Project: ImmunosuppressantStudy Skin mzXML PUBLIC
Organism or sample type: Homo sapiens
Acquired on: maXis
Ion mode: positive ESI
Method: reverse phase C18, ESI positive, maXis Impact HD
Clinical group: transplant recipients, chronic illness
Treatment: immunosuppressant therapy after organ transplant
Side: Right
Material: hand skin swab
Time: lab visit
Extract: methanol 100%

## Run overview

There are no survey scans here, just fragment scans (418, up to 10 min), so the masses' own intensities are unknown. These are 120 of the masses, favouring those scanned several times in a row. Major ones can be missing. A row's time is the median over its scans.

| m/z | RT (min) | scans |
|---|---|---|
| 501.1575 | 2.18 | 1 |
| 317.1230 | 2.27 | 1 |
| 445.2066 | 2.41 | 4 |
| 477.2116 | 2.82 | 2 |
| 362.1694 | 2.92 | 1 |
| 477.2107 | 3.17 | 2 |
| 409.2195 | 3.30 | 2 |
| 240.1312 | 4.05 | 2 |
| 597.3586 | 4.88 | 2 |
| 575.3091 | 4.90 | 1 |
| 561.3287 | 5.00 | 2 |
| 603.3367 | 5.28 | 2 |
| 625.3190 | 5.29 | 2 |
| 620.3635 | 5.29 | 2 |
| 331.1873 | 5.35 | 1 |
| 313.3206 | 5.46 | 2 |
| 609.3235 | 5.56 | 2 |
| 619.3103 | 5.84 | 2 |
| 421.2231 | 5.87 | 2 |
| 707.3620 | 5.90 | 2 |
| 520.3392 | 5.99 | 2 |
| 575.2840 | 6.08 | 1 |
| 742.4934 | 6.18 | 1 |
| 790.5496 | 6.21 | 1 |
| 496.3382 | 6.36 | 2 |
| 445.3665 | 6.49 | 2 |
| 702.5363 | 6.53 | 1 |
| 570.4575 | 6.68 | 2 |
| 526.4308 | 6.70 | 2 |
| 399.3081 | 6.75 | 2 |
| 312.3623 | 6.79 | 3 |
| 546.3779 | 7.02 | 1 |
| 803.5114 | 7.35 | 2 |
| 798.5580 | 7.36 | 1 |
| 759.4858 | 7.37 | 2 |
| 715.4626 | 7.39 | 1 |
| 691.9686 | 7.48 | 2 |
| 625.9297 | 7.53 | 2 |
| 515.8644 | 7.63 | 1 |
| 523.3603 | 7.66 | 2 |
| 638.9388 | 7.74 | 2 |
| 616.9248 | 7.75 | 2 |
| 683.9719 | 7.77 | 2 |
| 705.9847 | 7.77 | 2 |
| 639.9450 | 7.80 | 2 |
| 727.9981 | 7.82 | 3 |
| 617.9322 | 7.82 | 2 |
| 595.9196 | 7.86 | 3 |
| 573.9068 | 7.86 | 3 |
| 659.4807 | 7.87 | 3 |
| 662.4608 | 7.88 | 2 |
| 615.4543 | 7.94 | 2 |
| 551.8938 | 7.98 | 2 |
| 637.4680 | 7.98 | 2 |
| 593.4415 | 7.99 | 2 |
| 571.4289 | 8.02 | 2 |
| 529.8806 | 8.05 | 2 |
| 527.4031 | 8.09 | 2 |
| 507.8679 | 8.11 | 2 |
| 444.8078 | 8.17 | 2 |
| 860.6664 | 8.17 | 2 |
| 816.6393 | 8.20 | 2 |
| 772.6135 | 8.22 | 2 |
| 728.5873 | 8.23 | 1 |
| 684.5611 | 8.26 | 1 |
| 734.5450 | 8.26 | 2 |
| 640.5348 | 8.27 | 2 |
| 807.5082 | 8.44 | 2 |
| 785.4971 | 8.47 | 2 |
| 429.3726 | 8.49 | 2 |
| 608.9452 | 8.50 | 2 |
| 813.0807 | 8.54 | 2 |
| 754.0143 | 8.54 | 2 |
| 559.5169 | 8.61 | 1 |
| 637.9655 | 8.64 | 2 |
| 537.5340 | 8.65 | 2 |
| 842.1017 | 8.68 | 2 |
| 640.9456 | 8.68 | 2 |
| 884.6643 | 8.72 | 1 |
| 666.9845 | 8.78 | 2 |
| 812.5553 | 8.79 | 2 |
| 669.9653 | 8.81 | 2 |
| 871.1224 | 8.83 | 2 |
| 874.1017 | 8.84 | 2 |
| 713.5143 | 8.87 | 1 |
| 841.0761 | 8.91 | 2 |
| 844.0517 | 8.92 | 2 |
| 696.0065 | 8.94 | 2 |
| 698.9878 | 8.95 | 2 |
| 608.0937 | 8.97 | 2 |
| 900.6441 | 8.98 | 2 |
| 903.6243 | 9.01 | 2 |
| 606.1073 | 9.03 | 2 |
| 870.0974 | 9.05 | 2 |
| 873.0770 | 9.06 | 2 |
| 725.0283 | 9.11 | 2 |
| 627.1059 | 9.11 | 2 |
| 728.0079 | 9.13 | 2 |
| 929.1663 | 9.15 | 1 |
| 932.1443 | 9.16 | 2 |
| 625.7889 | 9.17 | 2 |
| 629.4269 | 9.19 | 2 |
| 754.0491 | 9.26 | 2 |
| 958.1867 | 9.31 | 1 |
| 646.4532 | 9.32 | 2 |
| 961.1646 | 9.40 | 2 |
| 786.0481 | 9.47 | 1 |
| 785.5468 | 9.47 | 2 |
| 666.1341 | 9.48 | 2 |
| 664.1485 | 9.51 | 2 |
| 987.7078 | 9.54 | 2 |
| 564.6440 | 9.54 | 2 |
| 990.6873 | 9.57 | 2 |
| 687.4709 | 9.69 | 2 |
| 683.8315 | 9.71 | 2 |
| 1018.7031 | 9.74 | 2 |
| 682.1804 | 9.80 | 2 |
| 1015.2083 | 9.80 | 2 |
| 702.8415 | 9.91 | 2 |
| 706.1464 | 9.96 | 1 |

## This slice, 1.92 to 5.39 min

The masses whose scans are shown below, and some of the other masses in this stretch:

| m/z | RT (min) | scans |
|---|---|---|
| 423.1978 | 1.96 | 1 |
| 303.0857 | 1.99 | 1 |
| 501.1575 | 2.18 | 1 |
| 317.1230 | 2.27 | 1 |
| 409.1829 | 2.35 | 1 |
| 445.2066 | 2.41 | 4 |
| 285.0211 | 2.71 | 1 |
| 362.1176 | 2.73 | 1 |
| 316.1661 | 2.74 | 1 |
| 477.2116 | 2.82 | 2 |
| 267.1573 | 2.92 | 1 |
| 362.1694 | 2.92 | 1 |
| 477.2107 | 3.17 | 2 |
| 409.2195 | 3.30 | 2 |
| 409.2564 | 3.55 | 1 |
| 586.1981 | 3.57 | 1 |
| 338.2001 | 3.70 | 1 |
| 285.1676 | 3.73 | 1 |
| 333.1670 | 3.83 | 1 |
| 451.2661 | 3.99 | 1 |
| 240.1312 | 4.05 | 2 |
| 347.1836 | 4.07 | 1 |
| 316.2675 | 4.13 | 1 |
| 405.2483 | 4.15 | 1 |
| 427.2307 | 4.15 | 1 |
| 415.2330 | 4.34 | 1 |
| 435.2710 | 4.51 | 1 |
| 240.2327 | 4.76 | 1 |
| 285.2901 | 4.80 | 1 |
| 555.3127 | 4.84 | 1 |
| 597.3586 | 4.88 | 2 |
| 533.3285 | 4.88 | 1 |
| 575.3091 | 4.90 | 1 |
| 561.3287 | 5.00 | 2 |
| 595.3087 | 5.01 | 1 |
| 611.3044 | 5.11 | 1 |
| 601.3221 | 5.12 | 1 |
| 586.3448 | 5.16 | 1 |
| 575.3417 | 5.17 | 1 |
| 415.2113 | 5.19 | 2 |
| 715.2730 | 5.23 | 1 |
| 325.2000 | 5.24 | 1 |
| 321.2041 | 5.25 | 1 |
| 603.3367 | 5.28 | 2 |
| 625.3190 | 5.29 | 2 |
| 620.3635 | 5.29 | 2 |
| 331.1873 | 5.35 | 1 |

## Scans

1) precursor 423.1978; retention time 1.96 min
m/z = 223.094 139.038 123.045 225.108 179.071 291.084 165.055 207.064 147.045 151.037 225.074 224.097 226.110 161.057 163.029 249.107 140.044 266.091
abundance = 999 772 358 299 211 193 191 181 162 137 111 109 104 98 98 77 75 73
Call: Best ion formula, uncertain: C20H32NaO8+. A better scan would help confirm this. Estimated probability 0.65.
Peak formulas, by exact mass:
- 123.045 C7H7O2+
- 139.038 C7H7O3+
- 147.045 C9H7O2+
- 151.037 C6H8NaO3+
- 161.057 C8H10NaO2+
- 165.055 C9H9O3+
- 179.071 C10H11O3+
- 207.064 C9H12NaO4+
- 223.094 C10H16NaO4+
- 225.074 C9H14NaO5+
- 291.084 C13H16NaO6+

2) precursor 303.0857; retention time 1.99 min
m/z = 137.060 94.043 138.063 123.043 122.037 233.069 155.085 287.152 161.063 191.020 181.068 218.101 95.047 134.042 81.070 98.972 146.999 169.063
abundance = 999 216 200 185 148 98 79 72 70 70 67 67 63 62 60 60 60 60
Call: Ion C16H15O6+, likely [M+H]+ of C16H14O6; structure open. Estimated probability 0.75.
Peak formulas, by exact mass:
- 81.070 C6H9+
- 122.037 C7H6O2+•
- 123.043 C7H7O2+
- 137.060 C8H9O2+

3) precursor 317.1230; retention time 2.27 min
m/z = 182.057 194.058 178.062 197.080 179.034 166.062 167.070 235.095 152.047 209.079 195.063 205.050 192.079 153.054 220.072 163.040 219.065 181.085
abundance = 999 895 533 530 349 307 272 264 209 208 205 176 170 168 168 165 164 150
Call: Ion C14H21O8+, likely [M+H]+ of C14H20O8; structure open. Estimated probability 0.98.
Peak formulas, by exact mass:
- 152.047 C8H8O3+•
- 153.054 C8H9O3+
- 163.040 C9H7O3+
- 166.062 C9H10O3+•
- 167.070 C9H11O3+
- 178.062 C10H10O3+•
- 181.085 C10H13O3+
- 182.057 C9H10O4+•
- 192.079 C11H12O3+•
- 194.058 C10H10O4+•
- 197.080 C10H13O4+
- 205.050 C11H9O4+
- 219.065 C12H11O4+
- 220.072 C12H12O4+•
- 235.095 C13H15O4+

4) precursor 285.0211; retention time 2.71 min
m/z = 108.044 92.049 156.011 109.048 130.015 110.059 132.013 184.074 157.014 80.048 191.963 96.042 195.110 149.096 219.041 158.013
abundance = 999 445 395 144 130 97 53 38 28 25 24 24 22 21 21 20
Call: Tentative: Sulfachloropyridazine (C10H9ClN4O2S, [M+H]+), Nc1ccc(S(=O)(=O)Nc2ccc(Cl)nn2)cc1, or a close isomer.
Peak formulas, by exact mass:
- 80.048 C5H6N+
- 92.049 C6H6N+
- 108.044 C6H6NO+
- 156.011 C6H6NO2S+

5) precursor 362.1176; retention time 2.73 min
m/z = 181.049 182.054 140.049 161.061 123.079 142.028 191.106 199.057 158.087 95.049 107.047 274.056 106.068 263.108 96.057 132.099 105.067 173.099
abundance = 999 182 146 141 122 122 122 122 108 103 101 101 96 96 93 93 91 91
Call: Formula candidates: C17H20N3O4S+, score 0.26.

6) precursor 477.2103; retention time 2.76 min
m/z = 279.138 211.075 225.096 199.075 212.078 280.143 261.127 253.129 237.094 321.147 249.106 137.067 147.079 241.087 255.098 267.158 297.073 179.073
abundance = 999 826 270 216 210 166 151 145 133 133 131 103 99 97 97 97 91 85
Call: Best ion formula, uncertain: C25H33O9+. Estimated probability 0.57.
Ranked candidates for C25H32O9 [M+H]+:
- OCC1OC(OC2CCc3ccc(O)c(c3)-c3cc(ccc3O)CCC(O)C2)C(O)C(O)C1O 0.21
- something else 0.79
Peak formulas, by exact mass:
- 199.075 C13H11O2+
- 211.075 C14H11O2+
- 225.096 C8H17O7+
- 241.087 C15H13O3+
- 253.129 C10H21O7+
- 261.127 C19H17O+
- 267.158 C15H23O4+
- 279.138 C19H19O2+

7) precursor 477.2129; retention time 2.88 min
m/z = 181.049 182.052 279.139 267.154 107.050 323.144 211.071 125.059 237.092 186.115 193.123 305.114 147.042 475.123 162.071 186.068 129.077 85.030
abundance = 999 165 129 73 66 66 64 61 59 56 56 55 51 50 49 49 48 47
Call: Best ion formula, uncertain: C25H33O9+. A better scan would help confirm this. Estimated probability 0.68.
Peak formulas, by exact mass:
- 107.050 C7H7O+
- 181.049 C9H9O4+
- 193.123 C12H17O2+
- 237.092 C16H13O2+
- 279.139 C19H19O2+

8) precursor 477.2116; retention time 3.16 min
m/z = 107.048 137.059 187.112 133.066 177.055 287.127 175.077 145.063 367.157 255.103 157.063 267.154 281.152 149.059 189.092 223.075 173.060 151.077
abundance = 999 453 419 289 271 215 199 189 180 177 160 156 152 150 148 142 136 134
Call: Composition C25H33O9+; not identified further. A better scan would help confirm this.

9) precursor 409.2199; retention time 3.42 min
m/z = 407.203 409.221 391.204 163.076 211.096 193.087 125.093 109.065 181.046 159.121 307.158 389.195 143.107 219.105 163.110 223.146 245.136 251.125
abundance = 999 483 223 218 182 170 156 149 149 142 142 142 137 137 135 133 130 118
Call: By mass alone: 143.107 C8H15O2+, 109.065 C7H9O+.

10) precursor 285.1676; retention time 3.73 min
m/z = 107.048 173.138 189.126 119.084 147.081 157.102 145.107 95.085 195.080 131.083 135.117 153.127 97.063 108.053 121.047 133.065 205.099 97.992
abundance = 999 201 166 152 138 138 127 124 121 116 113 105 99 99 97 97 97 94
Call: Losses from the precursor: C5H8O4 to 153.127. By mass alone: 135.117 C10H15+, 95.085 C7H11+.

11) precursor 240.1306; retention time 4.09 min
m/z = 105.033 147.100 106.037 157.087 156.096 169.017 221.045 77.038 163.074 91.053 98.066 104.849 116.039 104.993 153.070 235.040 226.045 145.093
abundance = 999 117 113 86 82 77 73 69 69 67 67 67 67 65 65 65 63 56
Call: No confident match or formula.

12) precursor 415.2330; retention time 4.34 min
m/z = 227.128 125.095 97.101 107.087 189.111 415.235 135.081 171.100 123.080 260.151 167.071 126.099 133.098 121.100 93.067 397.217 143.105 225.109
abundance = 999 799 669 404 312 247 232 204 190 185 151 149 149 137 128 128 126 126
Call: By mass alone: 167.071 C9H11O3+, 107.087 C8H11+, 97.101 C7H13+.

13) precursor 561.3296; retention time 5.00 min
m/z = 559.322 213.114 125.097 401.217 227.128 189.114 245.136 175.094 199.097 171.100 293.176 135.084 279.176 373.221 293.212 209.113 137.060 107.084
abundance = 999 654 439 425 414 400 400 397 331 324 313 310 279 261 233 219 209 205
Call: Best ion formula, uncertain: C28H49O11+. A better scan would help confirm this. Much of the strong signal is not assigned to this ion.

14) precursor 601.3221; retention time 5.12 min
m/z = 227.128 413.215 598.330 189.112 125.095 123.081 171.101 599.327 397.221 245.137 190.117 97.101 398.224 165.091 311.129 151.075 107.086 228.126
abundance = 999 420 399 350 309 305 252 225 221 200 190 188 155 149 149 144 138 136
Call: Best ion formula, uncertain: C30H49O12+. A better scan would help confirm this. Estimated probability 0.79.
Peak formulas, by exact mass:
- 97.101 C7H13+
- 107.086 C8H11+
- 123.081 C8H11O+
- 151.075 C9H11O2+
- 165.091 C10H13O2+
- 171.101 C9H15O3+
- 189.112 C9H17O4+
- 227.128 C12H19O4+
- 245.137 C12H21O5+
- 311.129 C19H19O4+
- 397.221 C21H33O7+
- 413.215 C21H33O8+

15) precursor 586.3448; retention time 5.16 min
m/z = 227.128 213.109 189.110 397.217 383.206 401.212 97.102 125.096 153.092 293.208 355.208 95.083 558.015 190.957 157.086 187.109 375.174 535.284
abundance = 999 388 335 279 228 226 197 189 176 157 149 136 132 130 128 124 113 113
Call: By mass alone: 97.102 C7H13+.

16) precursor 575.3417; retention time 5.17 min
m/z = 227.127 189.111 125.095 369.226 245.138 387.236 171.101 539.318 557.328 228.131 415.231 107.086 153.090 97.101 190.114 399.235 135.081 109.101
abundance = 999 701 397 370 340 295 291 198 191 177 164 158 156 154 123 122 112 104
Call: Best ion formula, uncertain: C29H51O11+.
Peak formulas, by exact mass:
- 97.101 C7H13+
- 107.086 C8H11+
- 109.101 C8H13+
- 125.095 C8H13O+
- 135.081 C9H11O+
- 171.101 C9H15O3+
- 189.111 C9H17O4+
- 227.127 C12H19O4+
- 245.138 C12H21O5+
- 369.226 C20H33O6+
- 387.236 C20H35O7+
- 415.231 C21H35O8+

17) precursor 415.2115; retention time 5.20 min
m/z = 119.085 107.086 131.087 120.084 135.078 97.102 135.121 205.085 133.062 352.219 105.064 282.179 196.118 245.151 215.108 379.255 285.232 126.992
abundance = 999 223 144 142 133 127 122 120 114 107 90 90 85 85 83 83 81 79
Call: Best ion formula, uncertain: C24H31O6+. Estimated probability 0.55.
Peak formulas, by exact mass:
- 107.086 C8H11+
- 119.085 C9H11+
- 205.085 C12H13O3+

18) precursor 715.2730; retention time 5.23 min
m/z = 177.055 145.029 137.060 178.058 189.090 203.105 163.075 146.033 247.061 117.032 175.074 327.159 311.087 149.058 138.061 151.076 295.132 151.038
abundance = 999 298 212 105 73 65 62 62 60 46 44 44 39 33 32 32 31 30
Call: Best ion formula, uncertain: C40H43O12+. Estimated probability 0.88.
Peak formulas, by exact mass:
- 137.060 C8H9O2+
- 145.029 C9H5O2+
- 163.075 C10H11O2+
- 175.074 C11H11O2+
- 177.055 C10H9O3+
- 247.061 C13H11O5+
- 327.159 C20H23O4+

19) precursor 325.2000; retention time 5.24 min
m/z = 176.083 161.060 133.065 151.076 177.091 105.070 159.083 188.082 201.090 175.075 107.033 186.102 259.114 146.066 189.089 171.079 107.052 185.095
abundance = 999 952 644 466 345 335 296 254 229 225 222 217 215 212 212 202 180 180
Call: Best ion formula, uncertain: C18H29O5+.

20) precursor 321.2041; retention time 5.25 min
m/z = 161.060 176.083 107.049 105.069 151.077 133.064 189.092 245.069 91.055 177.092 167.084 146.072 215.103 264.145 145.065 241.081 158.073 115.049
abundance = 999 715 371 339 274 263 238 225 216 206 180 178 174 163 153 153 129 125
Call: By mass alone: 105.069 C8H9+, 91.055 C7H7+. Formula candidates: C19H29O4+, score 0.16.

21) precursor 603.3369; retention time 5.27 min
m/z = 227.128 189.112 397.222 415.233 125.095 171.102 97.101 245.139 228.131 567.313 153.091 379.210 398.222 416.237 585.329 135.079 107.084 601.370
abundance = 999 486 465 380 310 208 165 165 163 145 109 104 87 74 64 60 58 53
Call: Best ion formula, uncertain: C30H51O12+.
Peak formulas, by exact mass:
- 97.101 C7H13+
- 125.095 C8H13O+
- 153.091 C9H13O2+
- 171.102 C9H15O3+
- 189.112 C9H17O4+
- 227.128 C12H19O4+
- 245.139 C12H21O5+
- 379.210 C21H31O6+
- 397.222 C21H33O7+
- 415.233 C21H35O8+
- 567.313 C30H47O10+ (2 H2O lost)
- 585.329 C30H49O11+ (H2O lost)

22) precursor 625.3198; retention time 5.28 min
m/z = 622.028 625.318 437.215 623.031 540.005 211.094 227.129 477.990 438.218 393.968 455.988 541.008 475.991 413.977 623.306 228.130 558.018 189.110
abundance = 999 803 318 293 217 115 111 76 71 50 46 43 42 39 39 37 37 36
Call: Composition C30H50NaO12+; not identified further. Another ion of the same compound would help confirm this. Much of the strong signal is not assigned to this ion.

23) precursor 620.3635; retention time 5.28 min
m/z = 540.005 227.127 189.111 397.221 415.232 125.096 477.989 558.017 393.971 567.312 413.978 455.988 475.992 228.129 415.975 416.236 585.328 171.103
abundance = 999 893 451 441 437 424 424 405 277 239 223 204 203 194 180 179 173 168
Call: Composition C30H54NO12+; not identified further. Much of the strong signal is not assigned to this ion.

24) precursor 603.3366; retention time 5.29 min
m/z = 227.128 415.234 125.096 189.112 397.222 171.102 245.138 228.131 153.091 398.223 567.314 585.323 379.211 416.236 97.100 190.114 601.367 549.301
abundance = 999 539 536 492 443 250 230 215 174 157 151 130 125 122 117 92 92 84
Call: Best ion formula, uncertain: C30H51O12+.
Peak formulas, by exact mass:
- 97.100 C7H13+
- 125.096 C8H13O+
- 153.091 C9H13O2+
- 171.102 C9H15O3+
- 189.112 C9H17O4+
- 227.128 C12H19O4+
- 245.138 C12H21O5+
- 379.211 C21H31O6+
- 397.222 C21H33O7+
- 415.234 C21H35O8+
- 567.314 C30H47O10+ (2 H2O lost)

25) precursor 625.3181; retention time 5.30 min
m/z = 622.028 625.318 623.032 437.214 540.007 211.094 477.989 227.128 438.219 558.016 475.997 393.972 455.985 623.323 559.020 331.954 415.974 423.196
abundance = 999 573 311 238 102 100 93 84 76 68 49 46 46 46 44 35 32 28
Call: Best ion formula, uncertain: C30H50NaO12+. A better scan would help confirm this. Much of the strong signal is not assigned to this ion.

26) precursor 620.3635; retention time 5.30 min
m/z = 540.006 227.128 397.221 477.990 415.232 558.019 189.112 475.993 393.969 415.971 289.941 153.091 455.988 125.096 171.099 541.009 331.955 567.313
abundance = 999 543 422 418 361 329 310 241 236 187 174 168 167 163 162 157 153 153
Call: Composition C30H54NO12+; not identified further. Much of the strong signal is not assigned to this ion.

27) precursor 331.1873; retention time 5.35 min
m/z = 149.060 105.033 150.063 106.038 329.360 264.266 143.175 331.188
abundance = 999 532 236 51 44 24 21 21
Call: Tentatively 2-(2-heptoxyethoxy)ethyl benzoate, CCCCCCCOCCOCCOC(=O)c1ccccc1 (C18H28O4, [M+Na]+). Estimated probability 0.55.
Ranked candidates for C18H28O4 [M+Na]+:
- 2-(2-heptoxyethoxy)ethyl benzoate, CCCCCCCOCCOCCOC(=O)c1ccccc1 0.55
- something else 0.45
Peak formulas, by exact mass:
- 105.033 C7H5O+
- 149.060 C9H9O2+
- 331.188 C18H28NaO4+ precursor

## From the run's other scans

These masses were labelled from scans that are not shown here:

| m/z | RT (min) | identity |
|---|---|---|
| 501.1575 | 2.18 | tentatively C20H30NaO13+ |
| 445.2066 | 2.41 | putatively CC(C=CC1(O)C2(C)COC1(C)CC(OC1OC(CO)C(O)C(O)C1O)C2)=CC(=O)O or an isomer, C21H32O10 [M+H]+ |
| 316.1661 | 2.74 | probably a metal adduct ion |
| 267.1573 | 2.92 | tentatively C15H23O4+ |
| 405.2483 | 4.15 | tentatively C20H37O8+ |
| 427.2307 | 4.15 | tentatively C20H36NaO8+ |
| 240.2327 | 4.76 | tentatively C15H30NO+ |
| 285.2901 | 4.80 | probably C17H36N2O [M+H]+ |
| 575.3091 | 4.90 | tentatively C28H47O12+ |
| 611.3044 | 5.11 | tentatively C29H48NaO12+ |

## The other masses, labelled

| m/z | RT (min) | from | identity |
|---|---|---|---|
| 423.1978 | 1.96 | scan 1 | tentatively C20H32NaO8+ |
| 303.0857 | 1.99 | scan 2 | probably C16H14O6 [M+H]+ |
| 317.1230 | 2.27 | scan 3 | probably C14H20O8 [M+H]+ |
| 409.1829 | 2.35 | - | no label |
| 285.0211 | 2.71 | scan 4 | tentatively Sulfachloropyridazine or an isomer, C10H9ClN4O2S [M+H]+, often an added standard |
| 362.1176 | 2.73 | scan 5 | no label |
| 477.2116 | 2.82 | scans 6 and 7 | tentatively C25H33O9+ |
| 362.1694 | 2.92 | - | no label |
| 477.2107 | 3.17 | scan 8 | probably C25H33O9+ |
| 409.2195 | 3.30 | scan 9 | no label |
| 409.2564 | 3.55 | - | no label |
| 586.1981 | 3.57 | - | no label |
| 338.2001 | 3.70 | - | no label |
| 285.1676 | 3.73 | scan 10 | no label |
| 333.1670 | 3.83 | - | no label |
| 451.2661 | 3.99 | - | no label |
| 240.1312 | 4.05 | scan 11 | no label |
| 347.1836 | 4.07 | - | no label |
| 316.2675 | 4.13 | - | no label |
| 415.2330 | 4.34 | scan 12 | no label |
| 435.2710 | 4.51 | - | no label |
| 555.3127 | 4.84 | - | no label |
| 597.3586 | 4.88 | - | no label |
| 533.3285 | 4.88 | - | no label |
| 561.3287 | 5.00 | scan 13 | tentatively C28H49O11+ (the spectrum may be mixed) |
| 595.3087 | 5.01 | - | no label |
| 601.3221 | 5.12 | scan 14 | tentatively C30H49O12+ |
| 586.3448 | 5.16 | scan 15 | no label |
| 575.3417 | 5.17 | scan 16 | tentatively C29H51O11+ |
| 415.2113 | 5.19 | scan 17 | tentatively C24H31O6+ |
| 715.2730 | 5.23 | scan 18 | tentatively C40H43O12+ |
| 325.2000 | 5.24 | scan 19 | tentatively C18H29O5+ |
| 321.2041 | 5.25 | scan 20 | no label |
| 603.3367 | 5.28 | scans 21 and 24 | tentatively C30H51O12+ |
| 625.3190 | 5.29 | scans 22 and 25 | probably C30H50NaO12+ (the spectrum may be mixed) |
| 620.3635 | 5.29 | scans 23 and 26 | probably C30H54NO12+ (the spectrum may be mixed) |
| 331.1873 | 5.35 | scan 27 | tentatively 2-(2-heptoxyethoxy)ethyl benzoate, C18H28O4 [M+Na]+, usually a lab contaminant |